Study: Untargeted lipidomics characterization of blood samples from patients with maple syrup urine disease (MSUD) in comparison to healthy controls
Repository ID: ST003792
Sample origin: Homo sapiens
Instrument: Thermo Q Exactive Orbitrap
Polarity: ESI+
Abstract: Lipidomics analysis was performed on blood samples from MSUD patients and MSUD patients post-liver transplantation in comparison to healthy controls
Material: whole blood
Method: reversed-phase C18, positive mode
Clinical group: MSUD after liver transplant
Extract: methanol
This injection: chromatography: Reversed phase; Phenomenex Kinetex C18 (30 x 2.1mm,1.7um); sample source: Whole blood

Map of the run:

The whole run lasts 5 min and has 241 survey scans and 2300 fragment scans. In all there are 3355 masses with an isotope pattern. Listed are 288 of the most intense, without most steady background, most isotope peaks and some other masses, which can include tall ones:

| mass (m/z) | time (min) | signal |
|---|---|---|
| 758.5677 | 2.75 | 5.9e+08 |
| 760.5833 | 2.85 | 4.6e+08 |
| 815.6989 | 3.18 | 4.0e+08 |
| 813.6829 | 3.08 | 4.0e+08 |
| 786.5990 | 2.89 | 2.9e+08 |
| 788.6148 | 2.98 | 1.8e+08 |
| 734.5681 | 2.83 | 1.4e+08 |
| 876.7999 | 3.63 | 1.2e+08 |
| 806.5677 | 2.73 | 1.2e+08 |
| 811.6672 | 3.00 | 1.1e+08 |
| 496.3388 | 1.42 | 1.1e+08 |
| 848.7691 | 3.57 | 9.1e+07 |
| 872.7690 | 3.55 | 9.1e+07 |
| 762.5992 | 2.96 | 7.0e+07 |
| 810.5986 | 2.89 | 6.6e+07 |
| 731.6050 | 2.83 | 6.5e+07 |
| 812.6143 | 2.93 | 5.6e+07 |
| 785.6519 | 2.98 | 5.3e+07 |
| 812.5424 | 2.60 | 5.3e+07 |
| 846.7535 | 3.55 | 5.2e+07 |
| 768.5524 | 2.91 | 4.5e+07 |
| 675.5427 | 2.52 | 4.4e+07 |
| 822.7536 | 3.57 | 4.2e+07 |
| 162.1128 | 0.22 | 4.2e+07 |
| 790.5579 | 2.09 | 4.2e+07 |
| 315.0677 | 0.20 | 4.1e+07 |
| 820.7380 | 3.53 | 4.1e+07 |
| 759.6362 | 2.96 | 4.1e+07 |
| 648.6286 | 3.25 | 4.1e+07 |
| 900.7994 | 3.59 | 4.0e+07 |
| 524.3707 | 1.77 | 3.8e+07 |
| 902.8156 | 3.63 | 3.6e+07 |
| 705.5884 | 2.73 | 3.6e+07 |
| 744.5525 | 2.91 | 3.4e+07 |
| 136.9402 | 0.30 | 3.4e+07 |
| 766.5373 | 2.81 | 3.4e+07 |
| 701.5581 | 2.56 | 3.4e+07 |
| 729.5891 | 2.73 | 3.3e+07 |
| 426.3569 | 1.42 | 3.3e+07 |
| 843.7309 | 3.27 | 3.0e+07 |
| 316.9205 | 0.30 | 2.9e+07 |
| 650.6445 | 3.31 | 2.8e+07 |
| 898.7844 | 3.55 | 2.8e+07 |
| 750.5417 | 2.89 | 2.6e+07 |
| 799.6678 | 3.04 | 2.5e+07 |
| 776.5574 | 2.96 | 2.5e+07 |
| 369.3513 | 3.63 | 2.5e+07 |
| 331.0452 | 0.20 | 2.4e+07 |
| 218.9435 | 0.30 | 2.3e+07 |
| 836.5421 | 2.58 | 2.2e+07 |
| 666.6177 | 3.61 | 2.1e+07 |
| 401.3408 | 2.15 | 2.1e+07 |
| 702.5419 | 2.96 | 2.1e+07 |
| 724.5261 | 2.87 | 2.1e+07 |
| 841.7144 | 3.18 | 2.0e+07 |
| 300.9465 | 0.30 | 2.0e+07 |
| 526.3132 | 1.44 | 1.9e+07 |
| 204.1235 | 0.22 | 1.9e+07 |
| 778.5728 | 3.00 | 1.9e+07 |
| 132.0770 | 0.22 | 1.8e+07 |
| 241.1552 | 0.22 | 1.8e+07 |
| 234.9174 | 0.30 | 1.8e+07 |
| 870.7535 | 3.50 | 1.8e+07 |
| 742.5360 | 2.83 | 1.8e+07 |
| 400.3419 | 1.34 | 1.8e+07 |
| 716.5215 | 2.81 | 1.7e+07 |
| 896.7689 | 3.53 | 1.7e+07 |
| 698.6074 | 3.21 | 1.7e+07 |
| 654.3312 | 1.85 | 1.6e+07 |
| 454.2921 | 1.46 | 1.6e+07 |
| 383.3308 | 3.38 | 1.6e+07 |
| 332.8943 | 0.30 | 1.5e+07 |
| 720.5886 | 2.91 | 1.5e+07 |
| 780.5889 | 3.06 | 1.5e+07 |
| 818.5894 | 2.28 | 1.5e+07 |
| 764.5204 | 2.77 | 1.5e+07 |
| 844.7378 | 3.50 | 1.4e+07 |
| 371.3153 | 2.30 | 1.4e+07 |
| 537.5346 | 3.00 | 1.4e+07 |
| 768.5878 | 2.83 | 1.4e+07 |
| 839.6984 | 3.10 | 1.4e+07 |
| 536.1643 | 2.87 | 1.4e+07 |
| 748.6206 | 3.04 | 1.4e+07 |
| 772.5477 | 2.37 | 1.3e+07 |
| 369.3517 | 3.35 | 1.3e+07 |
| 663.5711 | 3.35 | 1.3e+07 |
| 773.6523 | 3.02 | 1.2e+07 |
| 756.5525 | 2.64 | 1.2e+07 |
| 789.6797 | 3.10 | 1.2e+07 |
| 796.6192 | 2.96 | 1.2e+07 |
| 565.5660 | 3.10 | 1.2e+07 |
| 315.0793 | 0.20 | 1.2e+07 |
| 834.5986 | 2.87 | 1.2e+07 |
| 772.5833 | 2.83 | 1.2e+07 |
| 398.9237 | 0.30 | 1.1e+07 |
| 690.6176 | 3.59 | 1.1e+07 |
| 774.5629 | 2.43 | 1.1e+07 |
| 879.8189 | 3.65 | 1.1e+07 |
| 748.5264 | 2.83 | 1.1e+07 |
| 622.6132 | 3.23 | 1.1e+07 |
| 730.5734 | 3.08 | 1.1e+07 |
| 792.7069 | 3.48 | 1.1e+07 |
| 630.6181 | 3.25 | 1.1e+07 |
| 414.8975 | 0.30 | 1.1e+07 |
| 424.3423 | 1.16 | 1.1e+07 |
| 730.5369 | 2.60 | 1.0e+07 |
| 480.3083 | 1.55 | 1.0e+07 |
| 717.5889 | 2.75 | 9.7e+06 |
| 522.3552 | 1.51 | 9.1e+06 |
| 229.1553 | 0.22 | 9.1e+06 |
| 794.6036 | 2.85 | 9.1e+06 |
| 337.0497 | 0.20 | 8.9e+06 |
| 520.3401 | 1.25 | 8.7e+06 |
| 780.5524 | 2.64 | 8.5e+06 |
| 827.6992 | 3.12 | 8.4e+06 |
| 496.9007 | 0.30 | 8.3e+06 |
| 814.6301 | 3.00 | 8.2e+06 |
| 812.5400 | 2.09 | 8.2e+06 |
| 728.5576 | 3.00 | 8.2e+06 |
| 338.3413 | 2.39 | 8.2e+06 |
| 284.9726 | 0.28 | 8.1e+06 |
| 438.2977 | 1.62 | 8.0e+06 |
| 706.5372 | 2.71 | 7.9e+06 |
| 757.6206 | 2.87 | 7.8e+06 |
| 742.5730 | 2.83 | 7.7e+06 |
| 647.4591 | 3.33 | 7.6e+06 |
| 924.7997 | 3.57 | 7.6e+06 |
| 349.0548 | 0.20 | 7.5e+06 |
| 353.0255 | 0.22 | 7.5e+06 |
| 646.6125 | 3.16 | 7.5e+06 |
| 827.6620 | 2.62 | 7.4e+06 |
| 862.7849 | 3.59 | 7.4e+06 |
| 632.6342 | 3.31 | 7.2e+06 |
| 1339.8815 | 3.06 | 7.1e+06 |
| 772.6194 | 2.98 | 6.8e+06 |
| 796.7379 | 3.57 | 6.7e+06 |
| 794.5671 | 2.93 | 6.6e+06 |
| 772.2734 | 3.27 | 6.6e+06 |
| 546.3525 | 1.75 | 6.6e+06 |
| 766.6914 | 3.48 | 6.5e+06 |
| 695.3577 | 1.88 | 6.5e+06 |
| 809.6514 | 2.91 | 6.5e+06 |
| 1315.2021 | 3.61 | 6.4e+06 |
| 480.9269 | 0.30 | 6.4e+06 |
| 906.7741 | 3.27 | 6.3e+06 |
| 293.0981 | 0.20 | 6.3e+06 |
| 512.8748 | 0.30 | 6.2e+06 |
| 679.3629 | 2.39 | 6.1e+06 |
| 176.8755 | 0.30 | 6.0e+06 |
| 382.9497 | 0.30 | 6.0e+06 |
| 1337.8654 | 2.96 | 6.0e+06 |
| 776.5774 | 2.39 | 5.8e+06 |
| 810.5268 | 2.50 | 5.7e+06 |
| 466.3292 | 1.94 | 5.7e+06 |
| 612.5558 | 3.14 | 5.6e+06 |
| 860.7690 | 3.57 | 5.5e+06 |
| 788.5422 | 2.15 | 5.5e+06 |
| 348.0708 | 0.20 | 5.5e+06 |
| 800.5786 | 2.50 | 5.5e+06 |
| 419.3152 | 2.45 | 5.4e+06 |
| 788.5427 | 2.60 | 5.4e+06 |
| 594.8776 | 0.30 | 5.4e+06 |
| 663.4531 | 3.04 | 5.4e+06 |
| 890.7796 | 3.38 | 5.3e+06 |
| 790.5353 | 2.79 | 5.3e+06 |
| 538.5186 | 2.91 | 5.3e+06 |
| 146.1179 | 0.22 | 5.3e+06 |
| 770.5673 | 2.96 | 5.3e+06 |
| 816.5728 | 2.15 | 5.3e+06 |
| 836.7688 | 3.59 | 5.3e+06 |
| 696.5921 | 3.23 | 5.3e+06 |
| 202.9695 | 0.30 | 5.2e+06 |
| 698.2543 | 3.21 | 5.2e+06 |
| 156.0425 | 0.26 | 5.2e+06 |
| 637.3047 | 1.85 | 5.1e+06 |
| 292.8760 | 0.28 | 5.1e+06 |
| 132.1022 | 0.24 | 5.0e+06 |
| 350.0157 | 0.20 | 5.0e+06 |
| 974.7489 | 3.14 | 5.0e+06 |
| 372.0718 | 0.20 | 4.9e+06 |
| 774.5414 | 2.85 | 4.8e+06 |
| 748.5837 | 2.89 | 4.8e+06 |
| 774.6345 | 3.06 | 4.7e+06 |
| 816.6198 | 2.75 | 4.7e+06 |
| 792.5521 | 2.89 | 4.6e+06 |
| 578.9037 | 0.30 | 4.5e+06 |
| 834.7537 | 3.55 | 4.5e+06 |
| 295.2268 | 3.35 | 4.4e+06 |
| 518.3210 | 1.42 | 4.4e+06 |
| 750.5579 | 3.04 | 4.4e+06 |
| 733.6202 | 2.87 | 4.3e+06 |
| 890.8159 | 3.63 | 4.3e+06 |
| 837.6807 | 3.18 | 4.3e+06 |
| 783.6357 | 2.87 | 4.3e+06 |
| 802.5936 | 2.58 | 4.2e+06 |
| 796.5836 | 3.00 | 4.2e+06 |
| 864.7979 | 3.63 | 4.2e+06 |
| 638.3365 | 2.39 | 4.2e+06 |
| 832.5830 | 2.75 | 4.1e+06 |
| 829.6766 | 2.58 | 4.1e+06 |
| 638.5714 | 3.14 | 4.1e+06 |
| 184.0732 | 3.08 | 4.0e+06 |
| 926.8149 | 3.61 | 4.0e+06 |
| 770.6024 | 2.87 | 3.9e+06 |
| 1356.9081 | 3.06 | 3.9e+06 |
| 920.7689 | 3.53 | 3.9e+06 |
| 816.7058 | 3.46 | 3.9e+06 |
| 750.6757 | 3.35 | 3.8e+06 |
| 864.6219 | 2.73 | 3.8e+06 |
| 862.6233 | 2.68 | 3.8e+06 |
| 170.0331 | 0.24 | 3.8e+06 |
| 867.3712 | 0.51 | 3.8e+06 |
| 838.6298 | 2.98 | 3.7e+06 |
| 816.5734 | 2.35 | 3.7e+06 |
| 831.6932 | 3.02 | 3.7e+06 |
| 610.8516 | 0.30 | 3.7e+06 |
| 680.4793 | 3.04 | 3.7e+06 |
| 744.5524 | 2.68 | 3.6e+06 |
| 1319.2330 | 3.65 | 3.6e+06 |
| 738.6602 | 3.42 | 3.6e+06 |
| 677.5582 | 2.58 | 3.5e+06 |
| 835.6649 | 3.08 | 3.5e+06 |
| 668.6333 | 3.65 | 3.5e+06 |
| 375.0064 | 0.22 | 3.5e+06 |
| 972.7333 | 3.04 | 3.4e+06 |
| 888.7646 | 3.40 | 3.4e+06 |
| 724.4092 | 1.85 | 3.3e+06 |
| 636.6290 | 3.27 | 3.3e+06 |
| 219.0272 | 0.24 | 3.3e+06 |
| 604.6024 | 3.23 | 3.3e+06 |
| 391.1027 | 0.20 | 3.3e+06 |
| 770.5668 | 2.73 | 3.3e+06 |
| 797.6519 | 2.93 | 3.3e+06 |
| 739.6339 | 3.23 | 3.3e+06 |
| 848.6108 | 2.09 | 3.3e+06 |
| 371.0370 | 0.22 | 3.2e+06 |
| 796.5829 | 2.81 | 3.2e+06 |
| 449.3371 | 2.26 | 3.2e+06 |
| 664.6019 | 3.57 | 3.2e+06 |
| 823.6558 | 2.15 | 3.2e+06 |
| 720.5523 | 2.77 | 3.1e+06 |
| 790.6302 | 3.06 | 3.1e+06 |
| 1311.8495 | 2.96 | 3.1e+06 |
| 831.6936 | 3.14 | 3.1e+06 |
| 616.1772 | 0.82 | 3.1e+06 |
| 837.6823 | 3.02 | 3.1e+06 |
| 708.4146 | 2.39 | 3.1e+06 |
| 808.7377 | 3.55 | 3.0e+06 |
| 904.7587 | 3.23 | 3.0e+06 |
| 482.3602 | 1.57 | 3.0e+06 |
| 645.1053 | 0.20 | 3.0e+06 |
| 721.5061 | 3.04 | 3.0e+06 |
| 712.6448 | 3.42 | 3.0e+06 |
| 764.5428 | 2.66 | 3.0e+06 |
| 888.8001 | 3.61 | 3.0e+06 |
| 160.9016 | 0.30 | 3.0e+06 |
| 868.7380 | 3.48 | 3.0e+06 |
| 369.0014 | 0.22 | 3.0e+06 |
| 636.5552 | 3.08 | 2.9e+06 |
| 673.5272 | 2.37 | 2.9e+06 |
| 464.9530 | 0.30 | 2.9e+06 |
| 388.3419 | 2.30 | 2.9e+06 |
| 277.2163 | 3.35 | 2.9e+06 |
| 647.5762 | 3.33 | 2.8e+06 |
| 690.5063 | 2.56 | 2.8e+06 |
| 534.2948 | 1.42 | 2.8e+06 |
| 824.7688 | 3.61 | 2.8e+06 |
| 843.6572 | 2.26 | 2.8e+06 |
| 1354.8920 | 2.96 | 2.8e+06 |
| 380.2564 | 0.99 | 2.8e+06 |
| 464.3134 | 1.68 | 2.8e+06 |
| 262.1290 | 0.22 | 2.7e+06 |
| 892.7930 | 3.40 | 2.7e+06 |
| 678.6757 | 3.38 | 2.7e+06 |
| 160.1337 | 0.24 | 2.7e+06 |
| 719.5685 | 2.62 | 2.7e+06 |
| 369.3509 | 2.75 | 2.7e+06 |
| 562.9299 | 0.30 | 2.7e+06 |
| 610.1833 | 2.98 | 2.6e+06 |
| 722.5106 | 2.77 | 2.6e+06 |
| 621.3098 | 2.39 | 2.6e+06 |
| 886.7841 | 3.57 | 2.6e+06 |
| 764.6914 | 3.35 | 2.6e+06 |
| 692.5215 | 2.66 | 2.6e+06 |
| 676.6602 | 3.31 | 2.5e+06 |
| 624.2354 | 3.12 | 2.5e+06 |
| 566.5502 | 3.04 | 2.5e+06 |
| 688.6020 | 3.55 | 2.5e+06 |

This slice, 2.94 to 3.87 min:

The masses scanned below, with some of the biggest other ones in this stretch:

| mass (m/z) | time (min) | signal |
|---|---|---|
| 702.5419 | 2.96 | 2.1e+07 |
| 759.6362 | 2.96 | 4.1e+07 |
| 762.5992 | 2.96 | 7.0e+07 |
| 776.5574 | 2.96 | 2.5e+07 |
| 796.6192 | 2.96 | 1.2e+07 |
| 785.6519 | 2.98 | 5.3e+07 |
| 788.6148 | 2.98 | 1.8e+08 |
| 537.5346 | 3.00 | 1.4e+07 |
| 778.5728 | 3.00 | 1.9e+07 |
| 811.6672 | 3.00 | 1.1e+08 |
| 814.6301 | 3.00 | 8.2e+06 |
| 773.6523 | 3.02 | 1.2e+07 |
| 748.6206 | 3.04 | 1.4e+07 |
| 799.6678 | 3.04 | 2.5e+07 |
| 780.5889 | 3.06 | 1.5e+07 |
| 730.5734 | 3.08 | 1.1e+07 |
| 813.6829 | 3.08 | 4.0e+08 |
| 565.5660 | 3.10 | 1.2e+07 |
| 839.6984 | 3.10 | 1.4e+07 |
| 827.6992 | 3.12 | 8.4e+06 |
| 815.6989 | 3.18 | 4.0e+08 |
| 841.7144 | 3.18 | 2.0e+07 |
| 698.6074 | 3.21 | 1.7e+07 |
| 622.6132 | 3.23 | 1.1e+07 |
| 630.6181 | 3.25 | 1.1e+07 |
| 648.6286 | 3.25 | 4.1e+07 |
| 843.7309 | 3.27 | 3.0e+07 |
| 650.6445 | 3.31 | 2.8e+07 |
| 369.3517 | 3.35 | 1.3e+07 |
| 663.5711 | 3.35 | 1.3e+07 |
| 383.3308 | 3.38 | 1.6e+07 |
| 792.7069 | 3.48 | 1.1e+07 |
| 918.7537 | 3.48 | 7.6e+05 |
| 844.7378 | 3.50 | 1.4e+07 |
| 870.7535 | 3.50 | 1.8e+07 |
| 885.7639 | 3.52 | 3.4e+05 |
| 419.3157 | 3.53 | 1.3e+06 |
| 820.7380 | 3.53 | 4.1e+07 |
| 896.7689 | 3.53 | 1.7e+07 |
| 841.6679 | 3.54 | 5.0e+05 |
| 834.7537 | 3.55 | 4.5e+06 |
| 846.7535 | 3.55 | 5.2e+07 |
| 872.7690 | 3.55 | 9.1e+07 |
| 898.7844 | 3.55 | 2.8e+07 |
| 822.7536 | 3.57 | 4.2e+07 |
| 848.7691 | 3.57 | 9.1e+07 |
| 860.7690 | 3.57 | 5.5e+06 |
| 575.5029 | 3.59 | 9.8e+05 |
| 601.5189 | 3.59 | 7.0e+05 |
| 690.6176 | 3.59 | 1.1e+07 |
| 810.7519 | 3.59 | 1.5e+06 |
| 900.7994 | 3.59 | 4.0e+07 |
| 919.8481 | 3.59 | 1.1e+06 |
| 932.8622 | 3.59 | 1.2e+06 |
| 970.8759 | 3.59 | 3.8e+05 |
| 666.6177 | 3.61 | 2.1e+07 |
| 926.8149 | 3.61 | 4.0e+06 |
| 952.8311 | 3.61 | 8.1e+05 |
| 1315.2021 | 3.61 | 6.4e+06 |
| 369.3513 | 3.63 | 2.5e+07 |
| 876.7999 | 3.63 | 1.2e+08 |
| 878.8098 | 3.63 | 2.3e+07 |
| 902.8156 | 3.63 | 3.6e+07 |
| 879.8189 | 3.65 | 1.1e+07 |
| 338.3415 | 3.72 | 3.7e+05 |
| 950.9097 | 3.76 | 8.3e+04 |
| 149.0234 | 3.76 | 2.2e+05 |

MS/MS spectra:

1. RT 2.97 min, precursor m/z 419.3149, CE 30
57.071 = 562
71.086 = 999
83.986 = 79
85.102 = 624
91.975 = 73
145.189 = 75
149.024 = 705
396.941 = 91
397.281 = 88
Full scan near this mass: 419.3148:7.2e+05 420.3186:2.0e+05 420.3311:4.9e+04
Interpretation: Level 4: C26H43O4+.
Peaks:
57.071 C4H9+
71.086 C5H11+
85.102 C6H13+
149.024 C8H5O3+

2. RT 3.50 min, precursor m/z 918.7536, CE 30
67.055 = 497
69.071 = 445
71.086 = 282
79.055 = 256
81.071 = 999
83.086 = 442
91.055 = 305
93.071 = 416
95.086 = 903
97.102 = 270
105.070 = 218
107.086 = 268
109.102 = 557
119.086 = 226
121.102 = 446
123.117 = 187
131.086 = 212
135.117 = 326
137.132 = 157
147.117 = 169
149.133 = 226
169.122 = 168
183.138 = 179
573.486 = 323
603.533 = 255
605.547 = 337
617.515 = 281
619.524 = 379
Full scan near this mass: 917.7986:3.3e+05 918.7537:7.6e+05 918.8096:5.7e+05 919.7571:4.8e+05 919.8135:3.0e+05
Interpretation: Best ion formula, uncertain: C59H100NO6+.
Peaks:
67.055 C5H7+
69.071 C5H9+
71.086 C5H11+
79.055 C6H7+
81.071 C6H9+
83.086 C6H11+
91.055 C7H7+
93.071 C7H9+
95.086 C7H11+
97.102 C7H13+
105.070 C8H9+
107.086 C8H11+
109.102 C8H13+
119.086 C9H11+
121.102 C9H13+
123.117 C9H15+
131.086 C10H11+
135.117 C10H15+
137.132 C10H17+
147.117 C11H15+
149.133 C11H17+
617.515 C39H69O5+

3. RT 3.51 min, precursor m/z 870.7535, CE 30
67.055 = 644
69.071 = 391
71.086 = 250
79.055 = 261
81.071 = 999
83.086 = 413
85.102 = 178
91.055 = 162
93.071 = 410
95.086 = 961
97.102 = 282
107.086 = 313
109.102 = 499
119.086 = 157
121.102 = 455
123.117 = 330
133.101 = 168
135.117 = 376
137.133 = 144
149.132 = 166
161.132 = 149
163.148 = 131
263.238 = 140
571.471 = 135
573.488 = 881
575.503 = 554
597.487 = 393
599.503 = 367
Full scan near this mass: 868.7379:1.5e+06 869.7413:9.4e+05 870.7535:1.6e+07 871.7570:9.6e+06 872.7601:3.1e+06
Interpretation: Level 3: TG 52:5 | C55H96O6 | [M+NH4]+.
Peaks:
67.055 C5H7+
69.071 C5H9+
71.086 C5H11+
79.055 C6H7+
81.071 C6H9+
83.086 C6H11+
85.102 C6H13+
91.055 C7H7+
93.071 C7H9+
95.086 C7H11+
97.102 C7H13+
107.086 C8H11+
109.102 C8H13+
119.086 C9H11+
121.102 C9H13+
123.117 C9H15+
133.101 C10H13+
135.117 C10H15+
137.133 C10H17+
149.132 C11H17+
163.148 C12H19+
263.238 C18H31O+
573.488 C37H65O4+
575.503 C37H67O4+

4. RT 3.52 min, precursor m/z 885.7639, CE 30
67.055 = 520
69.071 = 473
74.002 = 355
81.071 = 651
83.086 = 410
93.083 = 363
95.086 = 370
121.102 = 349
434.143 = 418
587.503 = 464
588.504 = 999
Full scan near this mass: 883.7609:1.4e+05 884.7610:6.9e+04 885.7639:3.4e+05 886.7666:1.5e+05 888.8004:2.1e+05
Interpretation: The ion is C55H101N2O6+. This ion alone may not settle the call.
Peaks:
67.055 C5H7+
69.071 C5H9+
81.071 C6H9+
83.086 C6H11+
95.086 C7H11+
121.102 C9H13+
587.503 C33H67N2O6+
588.504 C37H66NO4+

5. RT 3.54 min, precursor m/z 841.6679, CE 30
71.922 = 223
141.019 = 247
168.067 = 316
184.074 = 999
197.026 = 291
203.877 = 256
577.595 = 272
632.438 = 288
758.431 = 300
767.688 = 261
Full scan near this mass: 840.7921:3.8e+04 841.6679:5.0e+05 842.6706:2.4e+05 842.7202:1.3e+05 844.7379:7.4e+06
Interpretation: By mass alone: 168.067 C8H10NO3+, 141.019 C6H5O4+.

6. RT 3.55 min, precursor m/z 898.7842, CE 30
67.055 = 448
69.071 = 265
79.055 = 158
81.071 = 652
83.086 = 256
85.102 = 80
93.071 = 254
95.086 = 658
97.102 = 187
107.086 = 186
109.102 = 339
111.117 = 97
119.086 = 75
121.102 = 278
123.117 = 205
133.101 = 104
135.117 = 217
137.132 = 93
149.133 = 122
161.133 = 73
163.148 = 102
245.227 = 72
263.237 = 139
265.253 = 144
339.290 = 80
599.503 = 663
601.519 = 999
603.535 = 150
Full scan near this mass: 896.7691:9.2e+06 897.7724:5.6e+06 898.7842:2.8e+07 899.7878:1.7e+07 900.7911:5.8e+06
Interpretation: triacylglycerol; TG 54:5; C57H100O6; [M+NH4]+. Sum composition; the individual chains are not resolved.
Peaks:
67.055 C5H7+
69.071 C5H9+
79.055 C6H7+
81.071 C6H9+
83.086 C6H11+
85.102 C6H13+
93.071 C7H9+
95.086 C7H11+
97.102 C7H13+
107.086 C8H11+
109.102 C8H13+
111.117 C8H15+
119.086 C9H11+
121.102 C9H13+
123.117 C9H15+
133.101 C10H13+
135.117 C10H15+
137.132 C10H17+
149.133 C11H17+
161.133 C12H17+
163.148 C12H19+
245.227 C18H29+
263.237 C18H31O+
265.253 C18H33O+
339.290 C21H39O3+
601.519 C39H69O4+
603.535 C39H71O4+

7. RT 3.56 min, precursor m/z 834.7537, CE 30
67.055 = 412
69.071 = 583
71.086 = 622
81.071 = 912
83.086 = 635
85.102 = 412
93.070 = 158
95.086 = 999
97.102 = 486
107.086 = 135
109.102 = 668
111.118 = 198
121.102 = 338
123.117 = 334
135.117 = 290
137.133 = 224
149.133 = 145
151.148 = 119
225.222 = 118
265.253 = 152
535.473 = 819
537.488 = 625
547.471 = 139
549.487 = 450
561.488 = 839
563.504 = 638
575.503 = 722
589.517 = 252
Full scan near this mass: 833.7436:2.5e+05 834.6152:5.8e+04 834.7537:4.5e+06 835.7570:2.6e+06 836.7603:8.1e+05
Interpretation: Lipid: TG 49:2 (C52H96O6, [M+NH4]+). Only the total of carbons and double bonds is known.
Peaks:
67.055 C5H7+
69.071 C5H9+
71.086 C5H11+
81.071 C6H9+
83.086 C6H11+
85.102 C6H13+
93.070 C7H9+
95.086 C7H11+
97.102 C7H13+
107.086 C8H11+
109.102 C8H13+
111.118 C8H15+
121.102 C9H13+
123.117 C9H15+
135.117 C10H15+
137.133 C10H17+
149.133 C11H17+
151.148 C11H19+
225.222 C15H29O+
265.253 C18H33O+
535.473 C34H63O4+
537.488 C34H65O4+
561.488 C36H65O4+
563.504 C36H67O4+

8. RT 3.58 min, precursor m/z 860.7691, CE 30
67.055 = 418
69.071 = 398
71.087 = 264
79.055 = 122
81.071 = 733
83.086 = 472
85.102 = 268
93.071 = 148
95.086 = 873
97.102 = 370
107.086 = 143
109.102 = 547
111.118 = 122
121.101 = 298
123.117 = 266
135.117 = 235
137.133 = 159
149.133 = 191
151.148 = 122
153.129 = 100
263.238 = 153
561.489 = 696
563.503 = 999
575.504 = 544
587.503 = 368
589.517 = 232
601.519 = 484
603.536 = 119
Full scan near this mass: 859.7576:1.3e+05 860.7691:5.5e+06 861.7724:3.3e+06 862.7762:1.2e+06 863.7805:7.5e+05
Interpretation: Level 3: TG 51:3 | C54H98O6 | [M+NH4]+. Only the total of carbons and double bonds is known.
Peaks:
67.055 C5H7+
69.071 C5H9+
71.087 C5H11+
79.055 C6H7+
81.071 C6H9+
83.086 C6H11+
85.102 C6H13+
93.071 C7H9+
95.086 C7H11+
97.102 C7H13+
107.086 C8H11+
109.102 C8H13+
111.118 C8H15+
121.101 C9H13+
123.117 C9H15+
135.117 C10H15+
137.133 C10H17+
149.133 C11H17+
151.148 C11H19+
153.129 C10H17O+
263.238 C18H31O+
561.489 C36H65O4+
563.503 C36H67O4+
575.504 C37H67O4+
603.536 C39H71O4+

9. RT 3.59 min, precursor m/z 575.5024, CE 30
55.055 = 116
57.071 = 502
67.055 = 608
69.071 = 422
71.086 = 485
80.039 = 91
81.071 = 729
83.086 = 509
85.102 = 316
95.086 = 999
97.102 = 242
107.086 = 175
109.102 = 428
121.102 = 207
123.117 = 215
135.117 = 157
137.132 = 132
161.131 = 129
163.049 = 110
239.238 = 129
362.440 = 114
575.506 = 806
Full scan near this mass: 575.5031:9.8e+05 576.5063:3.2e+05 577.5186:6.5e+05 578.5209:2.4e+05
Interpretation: Comes out with scan 8, whose fragments include this mass, so it may be a piece formed before the scan. From this scan alone: The ion is C37H67O4+. Likely class: Glycerolipids.
Peaks:
55.055 C4H7+
57.071 C4H9+
67.055 C5H7+
69.071 C5H9+
71.086 C5H11+
81.071 C6H9+
83.086 C6H11+
85.102 C6H13+
95.086 C7H11+
97.102 C7H13+
107.086 C8H11+
109.102 C8H13+
121.102 C9H13+
123.117 C9H15+
135.117 C10H15+
239.238 C16H31O+
575.506 precursor

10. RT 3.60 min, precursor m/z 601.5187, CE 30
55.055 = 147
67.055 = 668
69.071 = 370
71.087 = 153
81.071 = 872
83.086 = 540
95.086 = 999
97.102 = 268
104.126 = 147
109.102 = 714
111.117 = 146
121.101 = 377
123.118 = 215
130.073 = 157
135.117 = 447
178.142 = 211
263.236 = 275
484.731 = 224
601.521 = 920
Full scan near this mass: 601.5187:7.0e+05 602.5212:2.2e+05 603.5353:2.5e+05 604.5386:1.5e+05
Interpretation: The ion is C39H69O4+. Likely class: Glycerolipids.
Peaks:
55.055 C4H7+
67.055 C5H7+
69.071 C5H9+
71.087 C5H11+
81.071 C6H9+
83.086 C6H11+
95.086 C7H11+
97.102 C7H13+
109.102 C8H13+
111.117 C8H15+
121.101 C9H13+
123.118 C9H15+
135.117 C10H15+
601.521 precursor

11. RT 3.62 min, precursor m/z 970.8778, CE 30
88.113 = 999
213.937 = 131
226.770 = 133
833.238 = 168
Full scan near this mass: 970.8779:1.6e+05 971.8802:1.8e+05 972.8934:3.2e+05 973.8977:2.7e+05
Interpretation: The ion is C62H116NO6+. Likely class: Glycerolipids.

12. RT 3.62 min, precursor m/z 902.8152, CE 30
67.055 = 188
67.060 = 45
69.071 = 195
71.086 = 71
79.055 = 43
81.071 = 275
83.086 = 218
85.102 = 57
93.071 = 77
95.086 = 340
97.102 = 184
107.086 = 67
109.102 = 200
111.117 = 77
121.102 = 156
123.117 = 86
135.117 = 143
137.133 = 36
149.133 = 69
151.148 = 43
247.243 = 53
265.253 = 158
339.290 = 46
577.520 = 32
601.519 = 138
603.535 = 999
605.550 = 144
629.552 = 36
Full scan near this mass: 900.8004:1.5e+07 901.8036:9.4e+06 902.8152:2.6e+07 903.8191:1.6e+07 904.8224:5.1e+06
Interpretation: Lipid: TG 54:3 (C57H104O6, [M+NH4]+). Sum composition; the individual chains are not resolved.
Peaks:
67.055 C5H7+
69.071 C5H9+
71.086 C5H11+
79.055 C6H7+
81.071 C6H9+
83.086 C6H11+
85.102 C6H13+
93.071 C7H9+
95.086 C7H11+
97.102 C7H13+
107.086 C8H11+
109.102 C8H13+
111.117 C8H15+
121.102 C9H13+
123.117 C9H15+
135.117 C10H15+
149.133 C11H17+
151.148 C11H19+
247.243 C18H31+
265.253 C18H33O+
339.290 C21H39O3+
603.535 C39H71O4+

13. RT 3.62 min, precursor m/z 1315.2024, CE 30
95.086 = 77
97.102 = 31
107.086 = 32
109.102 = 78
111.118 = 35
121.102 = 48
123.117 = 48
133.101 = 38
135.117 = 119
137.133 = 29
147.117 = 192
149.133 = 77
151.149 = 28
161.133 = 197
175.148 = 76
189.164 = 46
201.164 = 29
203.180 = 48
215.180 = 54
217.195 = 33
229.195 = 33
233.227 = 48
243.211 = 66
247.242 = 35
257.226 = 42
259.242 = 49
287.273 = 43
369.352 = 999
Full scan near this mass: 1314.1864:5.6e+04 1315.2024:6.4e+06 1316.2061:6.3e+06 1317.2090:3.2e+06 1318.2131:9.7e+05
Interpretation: Lipid CE 18:2 (C45H76O2, [2M+NH4]+); chains and positions are not fixed. This ion alone may not settle the call.
Peaks:
95.086 C7H11+
109.102 C8H13+
121.102 C9H13+
123.117 C9H15+
135.117 C10H15+
147.117 C11H15+
149.133 C11H17+
161.133 C12H17+
175.148 C13H19+
189.164 C14H21+
203.180 C15H23+
215.180 C16H23+
233.227 C17H29+
243.211 C18H27+
259.242 C19H31+
369.352 C27H45+

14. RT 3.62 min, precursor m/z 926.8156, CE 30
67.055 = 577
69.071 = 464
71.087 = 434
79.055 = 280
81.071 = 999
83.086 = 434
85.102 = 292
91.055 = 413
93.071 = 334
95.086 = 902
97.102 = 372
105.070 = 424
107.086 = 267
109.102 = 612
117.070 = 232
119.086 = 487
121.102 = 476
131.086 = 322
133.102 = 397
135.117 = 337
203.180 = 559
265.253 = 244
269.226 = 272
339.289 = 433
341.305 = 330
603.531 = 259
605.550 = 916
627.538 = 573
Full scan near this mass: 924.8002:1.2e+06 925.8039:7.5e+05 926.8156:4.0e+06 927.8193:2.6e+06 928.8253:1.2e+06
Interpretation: Best ion formula, uncertain: C59H108NO6+.
Peaks:
67.055 C5H7+
69.071 C5H9+
71.087 C5H11+
79.055 C6H7+
81.071 C6H9+
83.086 C6H11+
85.102 C6H13+
91.055 C7H7+
93.071 C7H9+
95.086 C7H11+
97.102 C7H13+
105.070 C8H9+
107.086 C8H11+
109.102 C8H13+
117.070 C9H9+
119.086 C9H11+
121.102 C9H13+
131.086 C10H11+
133.102 C10H13+
135.117 C10H15+
203.180 C15H23+
265.253 C18H33O+
341.305 C21H41O3+
627.538 C41H71O4+

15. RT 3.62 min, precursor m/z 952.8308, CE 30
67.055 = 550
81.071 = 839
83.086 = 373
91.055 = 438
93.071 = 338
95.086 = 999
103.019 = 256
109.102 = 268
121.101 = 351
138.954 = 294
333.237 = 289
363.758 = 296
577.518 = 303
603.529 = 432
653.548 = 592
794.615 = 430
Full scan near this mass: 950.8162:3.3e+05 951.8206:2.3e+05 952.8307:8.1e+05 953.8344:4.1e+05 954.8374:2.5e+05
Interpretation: Best ion formula, uncertain: C61H110NO6+.
Peaks:
67.055 C5H7+
81.071 C6H9+
83.086 C6H11+
91.055 C7H7+
93.071 C7H9+
95.086 C7H11+
109.102 C8H13+
121.101 C9H13+

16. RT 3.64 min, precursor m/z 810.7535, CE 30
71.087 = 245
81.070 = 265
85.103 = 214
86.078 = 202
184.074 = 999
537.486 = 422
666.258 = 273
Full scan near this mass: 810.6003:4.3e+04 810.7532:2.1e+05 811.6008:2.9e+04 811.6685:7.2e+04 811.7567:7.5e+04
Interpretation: By mass alone: 81.070 C6H9+, 71.087 C5H11+.

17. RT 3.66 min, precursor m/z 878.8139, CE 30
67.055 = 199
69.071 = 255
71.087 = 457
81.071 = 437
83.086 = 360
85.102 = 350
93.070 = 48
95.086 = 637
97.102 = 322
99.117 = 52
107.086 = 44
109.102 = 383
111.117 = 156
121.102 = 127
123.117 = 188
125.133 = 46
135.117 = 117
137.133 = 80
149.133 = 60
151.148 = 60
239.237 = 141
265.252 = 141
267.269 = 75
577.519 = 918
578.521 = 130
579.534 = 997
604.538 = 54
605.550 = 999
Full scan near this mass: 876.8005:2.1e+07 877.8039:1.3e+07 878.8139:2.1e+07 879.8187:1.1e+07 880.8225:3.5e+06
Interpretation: [M+NH4]+ of TG 52:1, C55H104O6 (rule-based lipid annotation). Sum composition; the individual chains are not resolved.
Peaks:
67.055 C5H7+
69.071 C5H9+
71.087 C5H11+
81.071 C6H9+
83.086 C6H11+
85.102 C6H13+
93.070 C7H9+
95.086 C7H11+
97.102 C7H13+
99.117 C7H15+
107.086 C8H11+
109.102 C8H13+
111.117 C8H15+
121.102 C9H13+
123.117 C9H15+
125.133 C9H17+
135.117 C10H15+
137.133 C10H17+
149.133 C11H17+
151.148 C11H19+
239.237 C16H31O+
267.269 C18H35O+
577.519 C37H69O4+

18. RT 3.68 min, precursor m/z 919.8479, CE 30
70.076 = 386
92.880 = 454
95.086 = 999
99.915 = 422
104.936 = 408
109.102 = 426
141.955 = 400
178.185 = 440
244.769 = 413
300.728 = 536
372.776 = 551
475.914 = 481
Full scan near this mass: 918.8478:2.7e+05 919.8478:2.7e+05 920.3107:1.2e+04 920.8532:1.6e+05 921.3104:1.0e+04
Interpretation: Best ion formula, uncertain: C57H111N2O6+. This ion alone may not settle the call. Much of the strong signal is not assigned to this ion.

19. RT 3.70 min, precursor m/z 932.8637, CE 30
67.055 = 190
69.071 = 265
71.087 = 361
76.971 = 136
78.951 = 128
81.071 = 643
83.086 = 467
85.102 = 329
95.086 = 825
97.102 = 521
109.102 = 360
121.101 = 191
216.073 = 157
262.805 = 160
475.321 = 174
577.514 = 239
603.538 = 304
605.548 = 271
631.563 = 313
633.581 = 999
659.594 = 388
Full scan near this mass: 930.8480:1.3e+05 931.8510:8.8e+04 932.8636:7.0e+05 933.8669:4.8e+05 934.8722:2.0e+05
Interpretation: Lipid: TG 56:2 (C59H110O6, [M+NH4]+).
Peaks:
67.055 C5H7+
69.071 C5H9+
71.087 C5H11+
81.071 C6H9+
83.086 C6H11+
85.102 C6H13+
95.086 C7H11+
97.102 C7H13+
109.102 C8H13+
121.101 C9H13+
603.538 C39H71O4+

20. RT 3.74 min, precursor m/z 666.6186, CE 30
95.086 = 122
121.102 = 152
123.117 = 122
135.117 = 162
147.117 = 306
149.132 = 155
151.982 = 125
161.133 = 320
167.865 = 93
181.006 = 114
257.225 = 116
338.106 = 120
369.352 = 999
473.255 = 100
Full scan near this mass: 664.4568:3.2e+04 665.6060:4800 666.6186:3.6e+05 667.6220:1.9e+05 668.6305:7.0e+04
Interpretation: Comes out with scan 13, and the two masses fit one molecule, C45H76O2, as [2M+NH4]+ there and [M+NH4]+ here. Level 3: CE 18:2 | C45H76O2 | [M+NH4]+. Double-bond position and branching are not determined.
Peaks:
95.086 C7H11+
121.102 C9H13+
123.117 C9H15+
135.117 C10H15+
147.117 C11H15+
149.132 C11H17+
161.133 C12H17+
369.352 C27H45+

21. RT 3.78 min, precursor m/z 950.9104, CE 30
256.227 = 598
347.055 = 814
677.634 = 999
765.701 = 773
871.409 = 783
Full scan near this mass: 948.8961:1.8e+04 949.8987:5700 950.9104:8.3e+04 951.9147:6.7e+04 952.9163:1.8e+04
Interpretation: The ion is C60H120NO6+. Likely class: Glycerolipids.
Peaks:
256.227 C15H30NO2+
765.701 C48H93O6+

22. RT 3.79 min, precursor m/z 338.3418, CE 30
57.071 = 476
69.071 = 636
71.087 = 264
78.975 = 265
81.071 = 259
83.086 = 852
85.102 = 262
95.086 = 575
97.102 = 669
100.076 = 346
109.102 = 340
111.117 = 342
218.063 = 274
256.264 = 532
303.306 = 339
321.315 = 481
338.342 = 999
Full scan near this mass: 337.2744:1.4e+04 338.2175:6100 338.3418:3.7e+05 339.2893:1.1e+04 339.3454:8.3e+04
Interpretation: Level 3: C22H43NO | [M+H]+ | FA 22:1 amide or isomer. Class: fatty acid amide.
Peaks:
57.071 C4H9+
69.071 C5H9+
71.087 C5H11+
81.071 C6H9+
83.086 C6H11+
95.086 C7H11+
97.102 C7H13+
100.076 C5H10NO+
109.102 C8H13+
111.117 C8H15+
256.264 C16H34NO+ loss of C6H10
303.306 C22H39+ loss of H2O + NH3
338.342 precursor

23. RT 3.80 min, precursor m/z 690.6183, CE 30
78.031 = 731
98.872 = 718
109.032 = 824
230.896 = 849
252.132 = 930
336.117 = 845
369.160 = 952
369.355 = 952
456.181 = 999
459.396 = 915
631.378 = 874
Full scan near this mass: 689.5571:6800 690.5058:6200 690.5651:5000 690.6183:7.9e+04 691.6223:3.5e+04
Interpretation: Fragments are those of a cholesteryl ester. Mass fits CE 20:4, C47H76O2, as [M+NH4]+.
Peaks:
369.355 C27H45+

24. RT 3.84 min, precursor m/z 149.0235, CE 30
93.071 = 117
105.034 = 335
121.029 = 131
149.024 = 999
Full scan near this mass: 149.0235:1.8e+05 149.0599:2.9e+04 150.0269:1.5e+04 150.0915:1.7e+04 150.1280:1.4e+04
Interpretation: The ion is C8H5O3+. May be an in-source fragment.
Peaks:
105.034 C7H5O+ loss of CO2
121.029 C7H5O2+ loss of CO
149.024 precursor

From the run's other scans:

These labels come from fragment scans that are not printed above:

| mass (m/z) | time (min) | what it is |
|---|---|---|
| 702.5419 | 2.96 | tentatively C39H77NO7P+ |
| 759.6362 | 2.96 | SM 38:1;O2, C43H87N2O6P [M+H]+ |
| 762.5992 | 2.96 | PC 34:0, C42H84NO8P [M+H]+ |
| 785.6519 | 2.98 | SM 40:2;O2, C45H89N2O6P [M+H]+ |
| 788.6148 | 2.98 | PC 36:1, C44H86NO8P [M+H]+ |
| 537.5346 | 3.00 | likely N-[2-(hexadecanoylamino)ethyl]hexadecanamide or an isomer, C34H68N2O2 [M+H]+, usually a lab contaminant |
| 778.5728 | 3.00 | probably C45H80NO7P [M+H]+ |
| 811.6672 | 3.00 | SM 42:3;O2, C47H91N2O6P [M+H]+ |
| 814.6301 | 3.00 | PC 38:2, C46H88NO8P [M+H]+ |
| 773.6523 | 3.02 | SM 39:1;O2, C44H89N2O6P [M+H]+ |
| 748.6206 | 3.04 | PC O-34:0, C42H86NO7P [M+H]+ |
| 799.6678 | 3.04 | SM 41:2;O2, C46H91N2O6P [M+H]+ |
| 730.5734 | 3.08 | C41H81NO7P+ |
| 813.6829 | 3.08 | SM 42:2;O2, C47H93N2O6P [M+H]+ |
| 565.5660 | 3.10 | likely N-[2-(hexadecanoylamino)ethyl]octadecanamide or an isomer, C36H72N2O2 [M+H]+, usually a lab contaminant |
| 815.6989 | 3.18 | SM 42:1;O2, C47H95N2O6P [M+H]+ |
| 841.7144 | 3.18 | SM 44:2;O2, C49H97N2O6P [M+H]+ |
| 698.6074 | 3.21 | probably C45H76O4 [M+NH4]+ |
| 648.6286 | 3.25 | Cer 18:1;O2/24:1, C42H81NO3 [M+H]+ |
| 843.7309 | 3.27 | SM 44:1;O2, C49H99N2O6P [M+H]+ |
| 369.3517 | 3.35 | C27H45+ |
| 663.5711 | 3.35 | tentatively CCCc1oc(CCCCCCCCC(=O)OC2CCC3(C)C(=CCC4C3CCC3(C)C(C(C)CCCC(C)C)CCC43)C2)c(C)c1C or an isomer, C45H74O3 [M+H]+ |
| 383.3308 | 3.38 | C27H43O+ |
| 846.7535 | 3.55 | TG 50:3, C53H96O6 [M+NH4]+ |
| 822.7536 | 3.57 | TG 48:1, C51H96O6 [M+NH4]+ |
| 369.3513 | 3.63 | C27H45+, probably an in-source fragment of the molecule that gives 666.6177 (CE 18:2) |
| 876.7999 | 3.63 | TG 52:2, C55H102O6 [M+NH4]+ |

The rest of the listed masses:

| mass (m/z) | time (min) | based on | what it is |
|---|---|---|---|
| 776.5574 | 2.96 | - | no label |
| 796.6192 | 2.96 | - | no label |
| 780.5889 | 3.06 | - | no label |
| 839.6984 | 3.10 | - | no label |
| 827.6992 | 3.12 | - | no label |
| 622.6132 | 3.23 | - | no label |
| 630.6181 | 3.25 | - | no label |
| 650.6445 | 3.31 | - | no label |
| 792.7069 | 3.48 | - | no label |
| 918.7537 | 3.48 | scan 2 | tentatively C59H100NO6+ |
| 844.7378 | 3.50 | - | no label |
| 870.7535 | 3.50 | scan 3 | TG 52:5, C55H96O6 [M+NH4]+ |
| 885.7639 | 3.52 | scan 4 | probably C55H101N2O6+ |
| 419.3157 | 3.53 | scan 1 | C26H43O4+ |
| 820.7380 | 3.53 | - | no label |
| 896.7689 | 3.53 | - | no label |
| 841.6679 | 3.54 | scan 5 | no label |
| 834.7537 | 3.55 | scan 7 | TG 49:2, C52H96O6 [M+NH4]+ |
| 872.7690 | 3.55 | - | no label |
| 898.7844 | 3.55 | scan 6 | TG 54:5, C57H100O6 [M+NH4]+ |
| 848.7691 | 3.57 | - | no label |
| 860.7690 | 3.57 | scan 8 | TG 51:3, C54H98O6 [M+NH4]+ |
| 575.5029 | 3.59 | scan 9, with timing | C37H67O4+, probably an in-source fragment of the molecule that gives 860.7690 (TG 51:3) |
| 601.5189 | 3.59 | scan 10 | C39H69O4+ |
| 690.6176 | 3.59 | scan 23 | CE 20:4, C47H76O2 [M+NH4]+ |
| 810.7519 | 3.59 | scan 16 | no label |
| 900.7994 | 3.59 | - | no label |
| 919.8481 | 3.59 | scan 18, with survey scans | probably an isotope peak of 918.8464, and not the ion that its scan alone suggests |
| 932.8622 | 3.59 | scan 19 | TG 56:2, C59H110O6 [M+NH4]+ |
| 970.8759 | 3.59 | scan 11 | C62H116NO6+ |
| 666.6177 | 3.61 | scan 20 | CE 18:2, C45H76O2 [M+NH4]+ |
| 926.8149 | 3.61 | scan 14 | tentatively C59H108NO6+ |
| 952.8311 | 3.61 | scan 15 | tentatively C61H110NO6+ |
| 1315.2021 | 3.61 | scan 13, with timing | probably [2M+NH4]+ of the molecule that gives 666.6177 (CE 18:2) |
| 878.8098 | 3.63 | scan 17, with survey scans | probably an isotope peak of 876.7999, and not the ion that its scan alone suggests |
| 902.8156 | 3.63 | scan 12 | TG 54:3, C57H104O6 [M+NH4]+ |
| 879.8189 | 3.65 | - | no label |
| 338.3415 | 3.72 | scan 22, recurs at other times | tentatively FA 22:1 amide or an isomer, C22H43NO [M+H]+, usually a lab contaminant (perhaps background, or a peak's tail) |
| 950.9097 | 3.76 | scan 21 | C60H120NO6+ |
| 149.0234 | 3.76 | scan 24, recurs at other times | C8H5O3+ (perhaps background, or a peak's tail) |

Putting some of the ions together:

- At 3.57 min, 2 masses probably come from one molecule, TG 51:3 (C54H98O6): 860.7690 [M+NH4]+ and 575.5029 fragment.
- At 3.61 min, 3 masses probably come from one molecule, CE 18:2 (C45H76O2): 666.6177 [M+NH4]+, 1315.2021 [2M+NH4]+ and 369.3513 fragment.